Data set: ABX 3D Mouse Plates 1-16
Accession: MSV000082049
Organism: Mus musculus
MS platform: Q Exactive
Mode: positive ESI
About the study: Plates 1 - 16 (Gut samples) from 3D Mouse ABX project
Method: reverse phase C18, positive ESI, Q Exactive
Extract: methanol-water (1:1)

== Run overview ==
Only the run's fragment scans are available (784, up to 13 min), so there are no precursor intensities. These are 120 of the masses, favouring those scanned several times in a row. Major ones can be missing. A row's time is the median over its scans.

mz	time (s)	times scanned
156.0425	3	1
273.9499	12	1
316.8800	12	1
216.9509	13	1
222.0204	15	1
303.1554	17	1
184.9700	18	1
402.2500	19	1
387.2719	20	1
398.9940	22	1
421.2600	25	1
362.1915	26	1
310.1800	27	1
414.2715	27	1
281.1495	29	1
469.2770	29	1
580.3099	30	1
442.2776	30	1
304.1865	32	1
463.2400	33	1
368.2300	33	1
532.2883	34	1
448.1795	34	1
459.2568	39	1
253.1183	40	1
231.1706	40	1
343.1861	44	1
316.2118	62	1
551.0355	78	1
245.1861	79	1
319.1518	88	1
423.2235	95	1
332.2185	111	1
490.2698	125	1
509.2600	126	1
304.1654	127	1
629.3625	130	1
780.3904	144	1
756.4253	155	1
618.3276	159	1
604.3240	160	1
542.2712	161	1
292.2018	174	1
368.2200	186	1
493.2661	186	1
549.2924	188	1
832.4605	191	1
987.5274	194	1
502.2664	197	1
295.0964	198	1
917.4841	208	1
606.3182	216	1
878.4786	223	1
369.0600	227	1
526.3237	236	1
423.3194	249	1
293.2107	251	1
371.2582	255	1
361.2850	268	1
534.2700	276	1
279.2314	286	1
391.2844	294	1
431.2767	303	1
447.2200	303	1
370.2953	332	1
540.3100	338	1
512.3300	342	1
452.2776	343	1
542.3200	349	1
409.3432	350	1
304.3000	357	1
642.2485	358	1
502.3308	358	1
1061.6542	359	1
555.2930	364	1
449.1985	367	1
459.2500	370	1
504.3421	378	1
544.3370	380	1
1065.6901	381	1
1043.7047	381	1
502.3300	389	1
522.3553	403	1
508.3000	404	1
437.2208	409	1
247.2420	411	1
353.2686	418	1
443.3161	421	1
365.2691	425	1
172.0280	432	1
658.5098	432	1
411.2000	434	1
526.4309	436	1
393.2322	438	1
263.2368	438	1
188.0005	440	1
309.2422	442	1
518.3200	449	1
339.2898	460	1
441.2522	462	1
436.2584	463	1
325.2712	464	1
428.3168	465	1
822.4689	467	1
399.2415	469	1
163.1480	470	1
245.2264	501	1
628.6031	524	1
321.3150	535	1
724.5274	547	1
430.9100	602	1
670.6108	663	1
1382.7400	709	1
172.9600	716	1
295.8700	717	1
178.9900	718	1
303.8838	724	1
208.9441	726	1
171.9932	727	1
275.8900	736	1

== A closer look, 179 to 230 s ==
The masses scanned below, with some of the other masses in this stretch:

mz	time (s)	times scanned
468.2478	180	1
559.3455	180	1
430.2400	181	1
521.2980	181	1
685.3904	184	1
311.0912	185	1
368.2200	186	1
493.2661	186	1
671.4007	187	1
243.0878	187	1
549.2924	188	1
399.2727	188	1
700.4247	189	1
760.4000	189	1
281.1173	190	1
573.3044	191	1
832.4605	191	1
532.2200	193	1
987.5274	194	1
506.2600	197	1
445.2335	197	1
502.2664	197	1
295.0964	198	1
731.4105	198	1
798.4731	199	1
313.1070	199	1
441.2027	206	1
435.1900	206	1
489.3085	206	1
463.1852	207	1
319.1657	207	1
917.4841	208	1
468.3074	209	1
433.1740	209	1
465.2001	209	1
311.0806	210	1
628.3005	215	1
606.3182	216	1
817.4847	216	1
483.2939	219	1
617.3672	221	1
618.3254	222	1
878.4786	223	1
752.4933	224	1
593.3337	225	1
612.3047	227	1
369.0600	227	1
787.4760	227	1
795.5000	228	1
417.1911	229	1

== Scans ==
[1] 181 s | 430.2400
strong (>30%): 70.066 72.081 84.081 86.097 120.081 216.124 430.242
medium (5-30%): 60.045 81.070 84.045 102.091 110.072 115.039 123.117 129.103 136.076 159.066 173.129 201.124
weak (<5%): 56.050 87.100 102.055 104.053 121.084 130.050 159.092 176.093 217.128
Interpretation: Low-mass fragments fit 173.129 C8H17N2O2+, 129.103 C6H13N2O+, 123.117 C9H15+, 120.081 C8H10N+, 115.039 C5H7O3+, 110.072 C5H8N3+, 86.097 C5H12N+, 84.081 C5H10N+, 84.045 C4H6NO+, 81.070 C6H9+, 72.081 C4H10N+, 70.066 C4H8N+, 60.045 C2H6NO+. Commonly read as 120.081 (phenylalanine immonium), 110.072 (histidine immonium), 86.097 (leucine or isoleucine immonium), though other structures fit. Formula: undetermined. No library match.

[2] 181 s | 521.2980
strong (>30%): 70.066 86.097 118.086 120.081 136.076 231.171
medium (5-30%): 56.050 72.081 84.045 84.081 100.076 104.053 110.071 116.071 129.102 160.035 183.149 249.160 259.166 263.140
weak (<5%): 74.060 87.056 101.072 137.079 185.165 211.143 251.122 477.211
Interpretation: C26H41N4O7+; most likely C26H40N4O7 as [M+H]+. No structure assigned. This scan alone may not settle the call. Confidence 0.91.
Fragment ions: 263.140 C14H19N2O3+; 259.166 C12H23N2O4+; 249.160 C14H21N2O2+; 231.171 C11H23N2O3+; 211.143 C11H19N2O2+; 185.165 C10H21N2O+; 183.149 C10H19N2O+; 160.035 C4H6N3O4+; 136.076 C8H10NO+; 129.102 C6H13N2O+; 120.081 C8H10N+; 118.086 C5H12NO2+; 116.071 C5H10NO2+; 110.071 C5H8N3+; 100.076 C5H10NO+; 87.056 C3H7N2O+; 86.097 C5H12N+; 84.081 C5H10N+; 84.045 C4H6NO+; 72.081 C4H10N+; 70.066 C4H8N+; 56.050 C3H6N+

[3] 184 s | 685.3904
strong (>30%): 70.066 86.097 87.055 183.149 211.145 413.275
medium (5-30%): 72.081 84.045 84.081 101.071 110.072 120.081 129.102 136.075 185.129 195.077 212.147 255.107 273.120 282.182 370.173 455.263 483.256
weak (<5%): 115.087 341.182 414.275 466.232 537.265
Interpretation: Low-mass fragments fit 120.081 C8H10N+, 101.071 C4H9N2O+, 87.055 C3H7N2O+, 86.097 C5H12N+, 84.081 C5H10N+, 84.045 C4H6NO+, 72.081 C4H10N+, 70.066 C4H8N+. Commonly read as 86.097 (leucine or isoleucine immonium), 70.066 (proline immonium), though other structures fit. Ranked ion formulas (unconfirmed): C34H57N2O12+, score 0.17. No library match.

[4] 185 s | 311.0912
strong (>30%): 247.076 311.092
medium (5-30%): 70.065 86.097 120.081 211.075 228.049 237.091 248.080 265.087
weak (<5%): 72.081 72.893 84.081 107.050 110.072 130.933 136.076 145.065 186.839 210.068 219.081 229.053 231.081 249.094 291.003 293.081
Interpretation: C18H15O5+; most likely C18H14O5 as [M+H]+. No structure assigned. Confidence 0.95.
Fragment ions: 311.092 precursor; 265.087 C17H13O3+ loss of CH2O2; 247.076 C17H11O2+ loss of CH2O2 + H2O; 237.091 C16H13O2+ loss of C2H2O3; 211.075 C14H11O2+

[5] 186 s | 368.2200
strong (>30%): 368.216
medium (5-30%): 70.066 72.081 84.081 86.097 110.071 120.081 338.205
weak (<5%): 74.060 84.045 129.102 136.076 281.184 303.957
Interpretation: Low-mass fragments fit 136.076 C8H10NO+, 129.102 C6H13N2O+, 120.081 C8H10N+, 110.071 C5H8N3+, 86.097 C5H12N+, 84.081 C5H10N+, 84.045 C4H6NO+, 74.060 C3H8NO+, 72.081 C4H10N+, 70.066 C4H8N+. Commonly read as 120.081 (phenylalanine immonium), 110.071 (histidine immonium), 86.097 (leucine or isoleucine immonium), though other structures fit. Formula: undetermined. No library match.

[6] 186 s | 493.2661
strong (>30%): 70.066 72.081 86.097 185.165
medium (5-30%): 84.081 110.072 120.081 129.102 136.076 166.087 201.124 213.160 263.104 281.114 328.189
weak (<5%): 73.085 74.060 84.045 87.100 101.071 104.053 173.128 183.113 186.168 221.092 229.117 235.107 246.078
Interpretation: C24H37N4O7+; most likely C24H36N4O7 as [M+H]+. No structure assigned. Confidence 0.99.
Fragment ions: 281.114 C13H17N2O5+; 263.104 C13H15N2O4+; 213.160 C11H21N2O2+; 201.124 C9H17N2O3+; 185.165 C10H21N2O+; 166.087 C9H12NO2+; 136.076 C8H10NO+; 129.102 C6H13N2O+; 120.081 C8H10N+; 110.072 C5H8N3+; 86.097 C5H12N+; 84.081 C5H10N+; 72.081 C4H10N+; 70.066 C4H8N+
Chance of each structure for C24H36N4O7 [M+H]+: CC(C)CC(NC(=O)C(N)C(C)C)C(=O)NC(CC(=O)O)C(=O)NC(Cc1ccccc1)C(=O)O (in silico), p=15%; not listed, p=85%

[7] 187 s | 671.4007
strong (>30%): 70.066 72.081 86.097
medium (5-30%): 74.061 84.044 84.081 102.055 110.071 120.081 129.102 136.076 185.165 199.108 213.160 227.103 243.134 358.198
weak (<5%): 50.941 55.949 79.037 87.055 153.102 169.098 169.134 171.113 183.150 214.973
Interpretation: Tentative composition C31H55N6O10+. Confidence 0.82.
Fragment ions: 358.198 C16H28N3O6+; 243.134 C11H19N2O4+; 227.103 C10H15N2O4+; 213.160 C11H21N2O2+; 199.108 C9H15N2O3+; 185.165 C10H21N2O+; 183.150 C10H19N2O+; 171.113 C8H15N2O2+; 136.076 C8H10NO+; 129.102 C6H13N2O+; 120.081 C8H10N+; 110.071 C5H8N3+; 102.055 C4H8NO2+; 87.055 C3H7N2O+; 86.097 C5H12N+; 84.081 C5H10N+; 84.044 C4H6NO+; 74.061 C3H8NO+; 72.081 C4H10N+; 70.066 C4H8N+

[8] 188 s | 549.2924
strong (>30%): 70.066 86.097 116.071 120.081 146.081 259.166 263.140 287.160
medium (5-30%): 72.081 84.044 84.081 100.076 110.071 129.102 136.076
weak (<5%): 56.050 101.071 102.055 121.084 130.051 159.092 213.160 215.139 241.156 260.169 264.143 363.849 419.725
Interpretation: Tentative composition C27H41N4O8+. Confidence 0.72.
Fragment ions: 287.160 C13H23N2O5+; 263.140 C14H19N2O3+; 259.166 C12H23N2O4+; 159.092 C10H11N2+; 146.081 C6H12NO3+; 136.076 C8H10NO+; 129.102 C6H13N2O+; 120.081 C8H10N+; 116.071 C5H10NO2+; 110.071 C5H8N3+; 100.076 C5H10NO+; 86.097 C5H12N+; 84.081 C5H10N+; 84.044 C4H6NO+; 72.081 C4H10N+; 70.066 C4H8N+

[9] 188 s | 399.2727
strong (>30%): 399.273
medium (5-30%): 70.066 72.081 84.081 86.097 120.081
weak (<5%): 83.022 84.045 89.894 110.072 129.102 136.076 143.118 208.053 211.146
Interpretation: Low-mass fragments fit 143.118 C7H15N2O+, 136.076 C8H10NO+, 120.081 C8H10N+, 86.097 C5H12N+, 84.081 C5H10N+, 84.045 C4H6NO+, 72.081 C4H10N+, 70.066 C4H8N+. Commonly read as 120.081 (phenylalanine immonium), 86.097 (leucine or isoleucine immonium), 84.081 (lysine or pipecolate immonium), though other structures fit. Formula: undetermined. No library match.

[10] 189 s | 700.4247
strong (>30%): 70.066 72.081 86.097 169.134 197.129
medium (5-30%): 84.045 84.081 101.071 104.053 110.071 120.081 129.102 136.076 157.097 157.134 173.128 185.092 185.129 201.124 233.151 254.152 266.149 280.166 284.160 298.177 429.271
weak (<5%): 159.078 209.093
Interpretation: C32H58N7O10+; most likely C32H57N7O10 as [M+H]+. No structure assigned. Confidence 0.98.
Fragment ions: 284.160 C13H22N3O4+; 280.166 C14H22N3O3+; 209.093 C10H13N2O3+; 201.124 C9H17N2O3+; 197.129 C10H17N2O2+; 185.129 C9H17N2O2+; 185.092 C8H13N2O3+; 173.128 C8H17N2O2+; 169.134 C9H17N2O+; 157.134 C8H17N2O+; 157.097 C7H13N2O2+; 136.076 C8H10NO+; 129.102 C6H13N2O+; 120.081 C8H10N+; 110.071 C5H8N3+; 101.071 C4H9N2O+; 86.097 C5H12N+; 84.081 C5H10N+; 84.045 C4H6NO+; 72.081 C4H10N+; 70.066 C4H8N+

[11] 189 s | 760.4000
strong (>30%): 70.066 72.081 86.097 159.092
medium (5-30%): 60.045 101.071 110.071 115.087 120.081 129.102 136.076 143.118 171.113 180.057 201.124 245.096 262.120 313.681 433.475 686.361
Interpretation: Tentative composition C35H54N9O10+. This scan alone may not settle the call. Confidence 0.73.
Fragment ions: 686.361 C32H48N9O8+ loss of C3H6O2; 201.124 C9H17N2O3+; 171.113 C8H15N2O2+; 159.092 C10H11N2+; 143.118 C7H15N2O+; 136.076 C8H10NO+; 129.102 C6H13N2O+; 120.081 C8H10N+; 115.087 C5H11N2O+; 110.071 C5H8N3+; 101.071 C4H9N2O+; 86.097 C5H12N+; 72.081 C4H10N+; 70.066 C4H8N+; 60.045 C2H6NO+

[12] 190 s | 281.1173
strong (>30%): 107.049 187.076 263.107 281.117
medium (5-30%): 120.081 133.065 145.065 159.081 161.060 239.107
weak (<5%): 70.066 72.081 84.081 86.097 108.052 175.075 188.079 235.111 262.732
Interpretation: Neutral losses: H2O to 263.107, C2H2O to 239.107. Low-mass fragments fit 120.081 C8H10N+, 107.049 C7H7O+, 70.066 C4H8N+. Formula: undetermined. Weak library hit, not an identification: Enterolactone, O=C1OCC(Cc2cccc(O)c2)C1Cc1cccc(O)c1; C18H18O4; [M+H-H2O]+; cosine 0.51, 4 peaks.

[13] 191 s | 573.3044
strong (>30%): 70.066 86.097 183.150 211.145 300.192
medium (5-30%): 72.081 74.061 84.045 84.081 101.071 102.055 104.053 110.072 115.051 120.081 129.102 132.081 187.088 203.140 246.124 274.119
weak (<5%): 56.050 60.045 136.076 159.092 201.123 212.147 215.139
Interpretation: Low-mass fragments fit 132.081 C9H10N+, 129.102 C6H13N2O+, 120.081 C8H10N+, 115.051 C4H7N2O2+, 110.072 C5H8N3+, 102.055 C4H8NO2+, 101.071 C4H9N2O+, 86.097 C5H12N+, 84.081 C5H10N+, 84.045 C4H6NO+, 74.061 C3H8NO+, 72.081 C4H10N+, 70.066 C4H8N+. Commonly read as 86.097 (leucine or isoleucine immonium), 70.066 (proline immonium), though other structures fit. Formula: undetermined. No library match.

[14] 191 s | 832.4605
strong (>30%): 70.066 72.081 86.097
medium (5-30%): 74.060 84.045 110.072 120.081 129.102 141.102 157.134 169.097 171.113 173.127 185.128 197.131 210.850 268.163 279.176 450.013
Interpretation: Low-mass fragments fit 171.113 C8H15N2O2+, 157.134 C8H17N2O+, 120.081 C8H10N+, 86.097 C5H12N+, 84.045 C4H6NO+, 74.060 C3H8NO+, 72.081 C4H10N+, 70.066 C4H8N+. Commonly read as 86.097 (leucine or isoleucine immonium), 70.066 (proline immonium), though other structures fit. Formula: undetermined. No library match.

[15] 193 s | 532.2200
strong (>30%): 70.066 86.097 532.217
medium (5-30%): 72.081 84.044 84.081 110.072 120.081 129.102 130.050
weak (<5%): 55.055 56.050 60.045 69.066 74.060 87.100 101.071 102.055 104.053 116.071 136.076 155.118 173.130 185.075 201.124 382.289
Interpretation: Low-mass fragments fit 130.050 C5H8NO3+, 120.081 C8H10N+, 102.055 C4H8NO2+, 86.097 C5H12N+, 84.081 C5H10N+, 84.044 C4H6NO+, 72.081 C4H10N+, 70.066 C4H8N+, 60.045 C2H6NO+. Commonly read as 120.081 (phenylalanine immonium), 86.097 (leucine or isoleucine immonium), 84.044 (glutamate or glutamine fragment), though other structures fit. Formula: undetermined. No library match.

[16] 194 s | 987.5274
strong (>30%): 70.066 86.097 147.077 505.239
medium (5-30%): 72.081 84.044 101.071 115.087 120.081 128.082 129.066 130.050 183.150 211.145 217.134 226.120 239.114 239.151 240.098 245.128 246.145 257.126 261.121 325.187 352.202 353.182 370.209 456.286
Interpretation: The ion is C45H71N12O13+. This ion alone may not settle the call. Confidence 0.91.
Fragment ions: 246.145 C10H20N3O4+; 245.128 C14H17N2O2+; 240.098 C10H14N3O4+; 239.151 C11H19N4O2+; 226.120 C10H16N3O3+; 217.134 C13H17N2O+; 211.145 C11H19N2O2+; 183.150 C10H19N2O+; 147.077 C5H11N2O3+; 130.050 C5H8NO3+; 129.066 C5H9N2O2+; 128.082 C5H10N3O+; 120.081 C8H10N+; 115.087 C5H11N2O+; 101.071 C4H9N2O+; 86.097 C5H12N+; 84.044 C4H6NO+; 72.081 C4H10N+; 70.066 C4H8N+

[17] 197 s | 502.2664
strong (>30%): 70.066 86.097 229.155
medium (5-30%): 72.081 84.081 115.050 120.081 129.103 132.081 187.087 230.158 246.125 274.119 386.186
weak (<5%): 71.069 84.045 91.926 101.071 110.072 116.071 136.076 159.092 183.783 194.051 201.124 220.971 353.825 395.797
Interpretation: C25H36N5O6+; most likely C25H35N5O6 as [M+H]+. No structure assigned. Confidence 0.98.
Fragment ions: 386.186 C24H24N3O2+; 274.119 C14H16N3O3+; 246.125 C13H16N3O2+; 229.155 C11H21N2O3+; 187.087 C11H11N2O+; 132.081 C9H10N+; 129.103 C6H13N2O+; 120.081 C8H10N+; 115.050 C4H7N2O2+; 86.097 C5H12N+; 84.081 C5H10N+; 72.081 C4H10N+; 70.066 C4H8N+
Chance of each structure for C25H35N5O6 [M+H]+: CCC(C)C(NC(=O)C1CCCN1C(=O)C(Cc1c[nH]c2ccccc12)NC(=O)C(N)CO)C(=O)O (in silico), p=14%; CC(C)CC(NC(=O)C1CCCN1C(=O)C(Cc1c[nH]c2ccccc12)NC(=O)C(N)CO)C(=O)O (in silico), p=5%; not listed, p=81%

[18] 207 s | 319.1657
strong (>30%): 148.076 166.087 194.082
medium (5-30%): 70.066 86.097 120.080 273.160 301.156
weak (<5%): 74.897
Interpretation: C17H23N2O4+; most likely C17H22N2O4 as [M+H]+. No structure assigned. Confidence 0.94.
Fragment ions: 301.156 C17H21N2O3+ loss of H2O; 273.160 C16H21N2O2+ loss of CH2O2; 194.082 C10H12NO3+; 166.087 C9H12NO2+; 148.076 C9H10NO+; 120.080 C8H10N+; 86.097 C5H12N+; 70.066 C4H8N+

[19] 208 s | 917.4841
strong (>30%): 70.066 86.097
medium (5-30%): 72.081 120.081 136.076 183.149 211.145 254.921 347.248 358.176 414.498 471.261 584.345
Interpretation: Low-mass fragments fit 136.076 C8H10NO+, 120.081 C8H10N+, 86.097 C5H12N+, 72.081 C4H10N+, 70.066 C4H8N+. Commonly read as 136.076 (tyrosine immonium), 86.097 (leucine or isoleucine immonium), 70.066 (proline immonium), though other structures fit. Formula: undetermined. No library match.

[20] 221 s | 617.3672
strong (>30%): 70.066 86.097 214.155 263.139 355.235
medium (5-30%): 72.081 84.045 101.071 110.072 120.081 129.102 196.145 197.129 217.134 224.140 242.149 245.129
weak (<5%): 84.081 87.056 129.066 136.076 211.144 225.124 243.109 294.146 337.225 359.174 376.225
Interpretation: C31H49N6O7+; most likely C31H48N6O7 as [M+H]+. No structure assigned. Confidence 0.91. Likely class: Polypeptides.
Fragment ions: 355.235 C17H31N4O4+; 337.225 C17H29N4O3+; 263.139 C14H19N2O3+; 245.129 C14H17N2O2+; 243.109 C9H15N4O4+; 242.149 C11H20N3O3+; 225.124 C11H17N2O3+; 224.140 C11H18N3O2+; 217.134 C13H17N2O+; 214.155 C10H20N3O2+; 197.129 C10H17N2O2+; 196.145 C10H18N3O+; 136.076 C8H10NO+; 129.102 C6H13N2O+; 120.081 C8H10N+; 110.072 C5H8N3+; 101.071 C4H9N2O+; 86.097 C5H12N+; 84.045 C4H6NO+; 72.081 C4H10N+; 70.066 C4H8N+

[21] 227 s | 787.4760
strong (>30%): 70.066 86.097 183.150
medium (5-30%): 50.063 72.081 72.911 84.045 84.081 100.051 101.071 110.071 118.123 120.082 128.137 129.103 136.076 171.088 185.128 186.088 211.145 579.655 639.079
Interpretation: C39H63N8O9+; most likely C39H62N8O9 as [M+H]+. No structure assigned. This scan alone may not settle the call. Confidence 0.78.
Fragment ions: 211.145 C11H19N2O2+; 186.088 C7H12N3O3+; 183.150 C10H19N2O+; 171.088 C6H11N4O2+; 136.076 C8H10NO+; 129.103 C6H13N2O+; 120.082 C8H10N+; 118.123 C6H16NO+; 110.071 C5H8N3+; 101.071 C4H9N2O+; 100.051 C3H6N3O+; 86.097 C5H12N+; 84.081 C5H10N+; 84.045 C4H6NO+; 72.081 C4H10N+; 70.066 C4H8N+

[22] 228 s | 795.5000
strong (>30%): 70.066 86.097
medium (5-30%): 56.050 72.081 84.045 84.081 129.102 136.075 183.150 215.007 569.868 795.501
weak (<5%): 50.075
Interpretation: Low-mass fragments fit 86.097 C5H12N+, 84.081 C5H10N+, 84.045 C4H6NO+, 72.081 C4H10N+, 70.066 C4H8N+, 56.050 C3H6N+. Commonly read as 86.097 (leucine or isoleucine immonium), 84.045 (glutamate or glutamine fragment), 70.066 (proline immonium), though other structures fit. Formula: undetermined. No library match.

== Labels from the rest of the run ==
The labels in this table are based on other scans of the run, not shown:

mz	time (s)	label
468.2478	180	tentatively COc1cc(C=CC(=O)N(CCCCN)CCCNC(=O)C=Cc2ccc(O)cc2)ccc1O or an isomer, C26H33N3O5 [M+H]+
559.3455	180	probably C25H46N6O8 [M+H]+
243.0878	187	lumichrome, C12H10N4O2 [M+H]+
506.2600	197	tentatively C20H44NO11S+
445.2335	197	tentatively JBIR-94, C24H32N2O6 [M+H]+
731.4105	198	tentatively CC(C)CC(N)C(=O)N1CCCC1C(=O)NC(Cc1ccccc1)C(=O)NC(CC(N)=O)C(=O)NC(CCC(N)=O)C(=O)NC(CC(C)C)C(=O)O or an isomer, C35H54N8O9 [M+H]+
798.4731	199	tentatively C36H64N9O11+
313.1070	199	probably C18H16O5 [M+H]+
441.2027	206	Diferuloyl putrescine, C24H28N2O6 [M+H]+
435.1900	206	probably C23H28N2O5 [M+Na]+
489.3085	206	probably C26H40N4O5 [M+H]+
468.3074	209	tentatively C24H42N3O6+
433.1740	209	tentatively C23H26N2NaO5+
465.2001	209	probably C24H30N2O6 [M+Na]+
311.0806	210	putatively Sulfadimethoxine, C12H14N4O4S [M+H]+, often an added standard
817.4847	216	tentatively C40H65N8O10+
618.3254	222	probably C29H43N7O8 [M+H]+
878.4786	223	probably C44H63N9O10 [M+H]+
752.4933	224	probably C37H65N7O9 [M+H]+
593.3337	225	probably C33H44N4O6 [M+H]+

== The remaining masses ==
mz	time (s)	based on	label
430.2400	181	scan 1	unassigned
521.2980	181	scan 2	probably C26H40N4O7 [M+H]+
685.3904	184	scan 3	unassigned
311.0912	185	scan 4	probably C18H14O5 [M+H]+
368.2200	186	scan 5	unassigned
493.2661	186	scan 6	probably C24H36N4O7 [M+H]+
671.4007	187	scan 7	tentatively C31H55N6O10+
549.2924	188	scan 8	tentatively C27H41N4O8+
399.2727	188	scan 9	unassigned
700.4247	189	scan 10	probably C32H57N7O10 [M+H]+
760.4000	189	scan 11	tentatively C35H54N9O10+
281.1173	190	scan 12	unassigned
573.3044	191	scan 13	unassigned
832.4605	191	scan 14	unassigned
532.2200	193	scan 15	unassigned
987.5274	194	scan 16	probably C45H71N12O13+
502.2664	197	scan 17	probably C25H35N5O6 [M+H]+
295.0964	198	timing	probably [M+H-H2O]+ of the molecule that gives 313.1070 (C18H16O5)
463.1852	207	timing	probably [M+Na]+ of the molecule that gives 441.2027 (Diferuloyl putrescine)
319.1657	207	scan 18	probably C17H22N2O4 [M+H]+
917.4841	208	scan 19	unassigned
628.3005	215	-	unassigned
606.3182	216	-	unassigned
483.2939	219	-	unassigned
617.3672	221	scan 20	probably C31H48N6O7 [M+H]+
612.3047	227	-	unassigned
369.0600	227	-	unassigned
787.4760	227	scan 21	probably C39H62N8O9 [M+H]+
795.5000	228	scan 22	unassigned
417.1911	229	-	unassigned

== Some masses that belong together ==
- At 199 s, 2 masses probably come from one molecule, C18H16O5: 313.1070 [M+H]+ and 295.0964 [M+H-H2O]+.
- At 206 s, 2 masses probably come from one molecule, Diferuloyl putrescine (C24H28N2O6): 441.2027 [M+H]+ and 463.1852 [M+Na]+.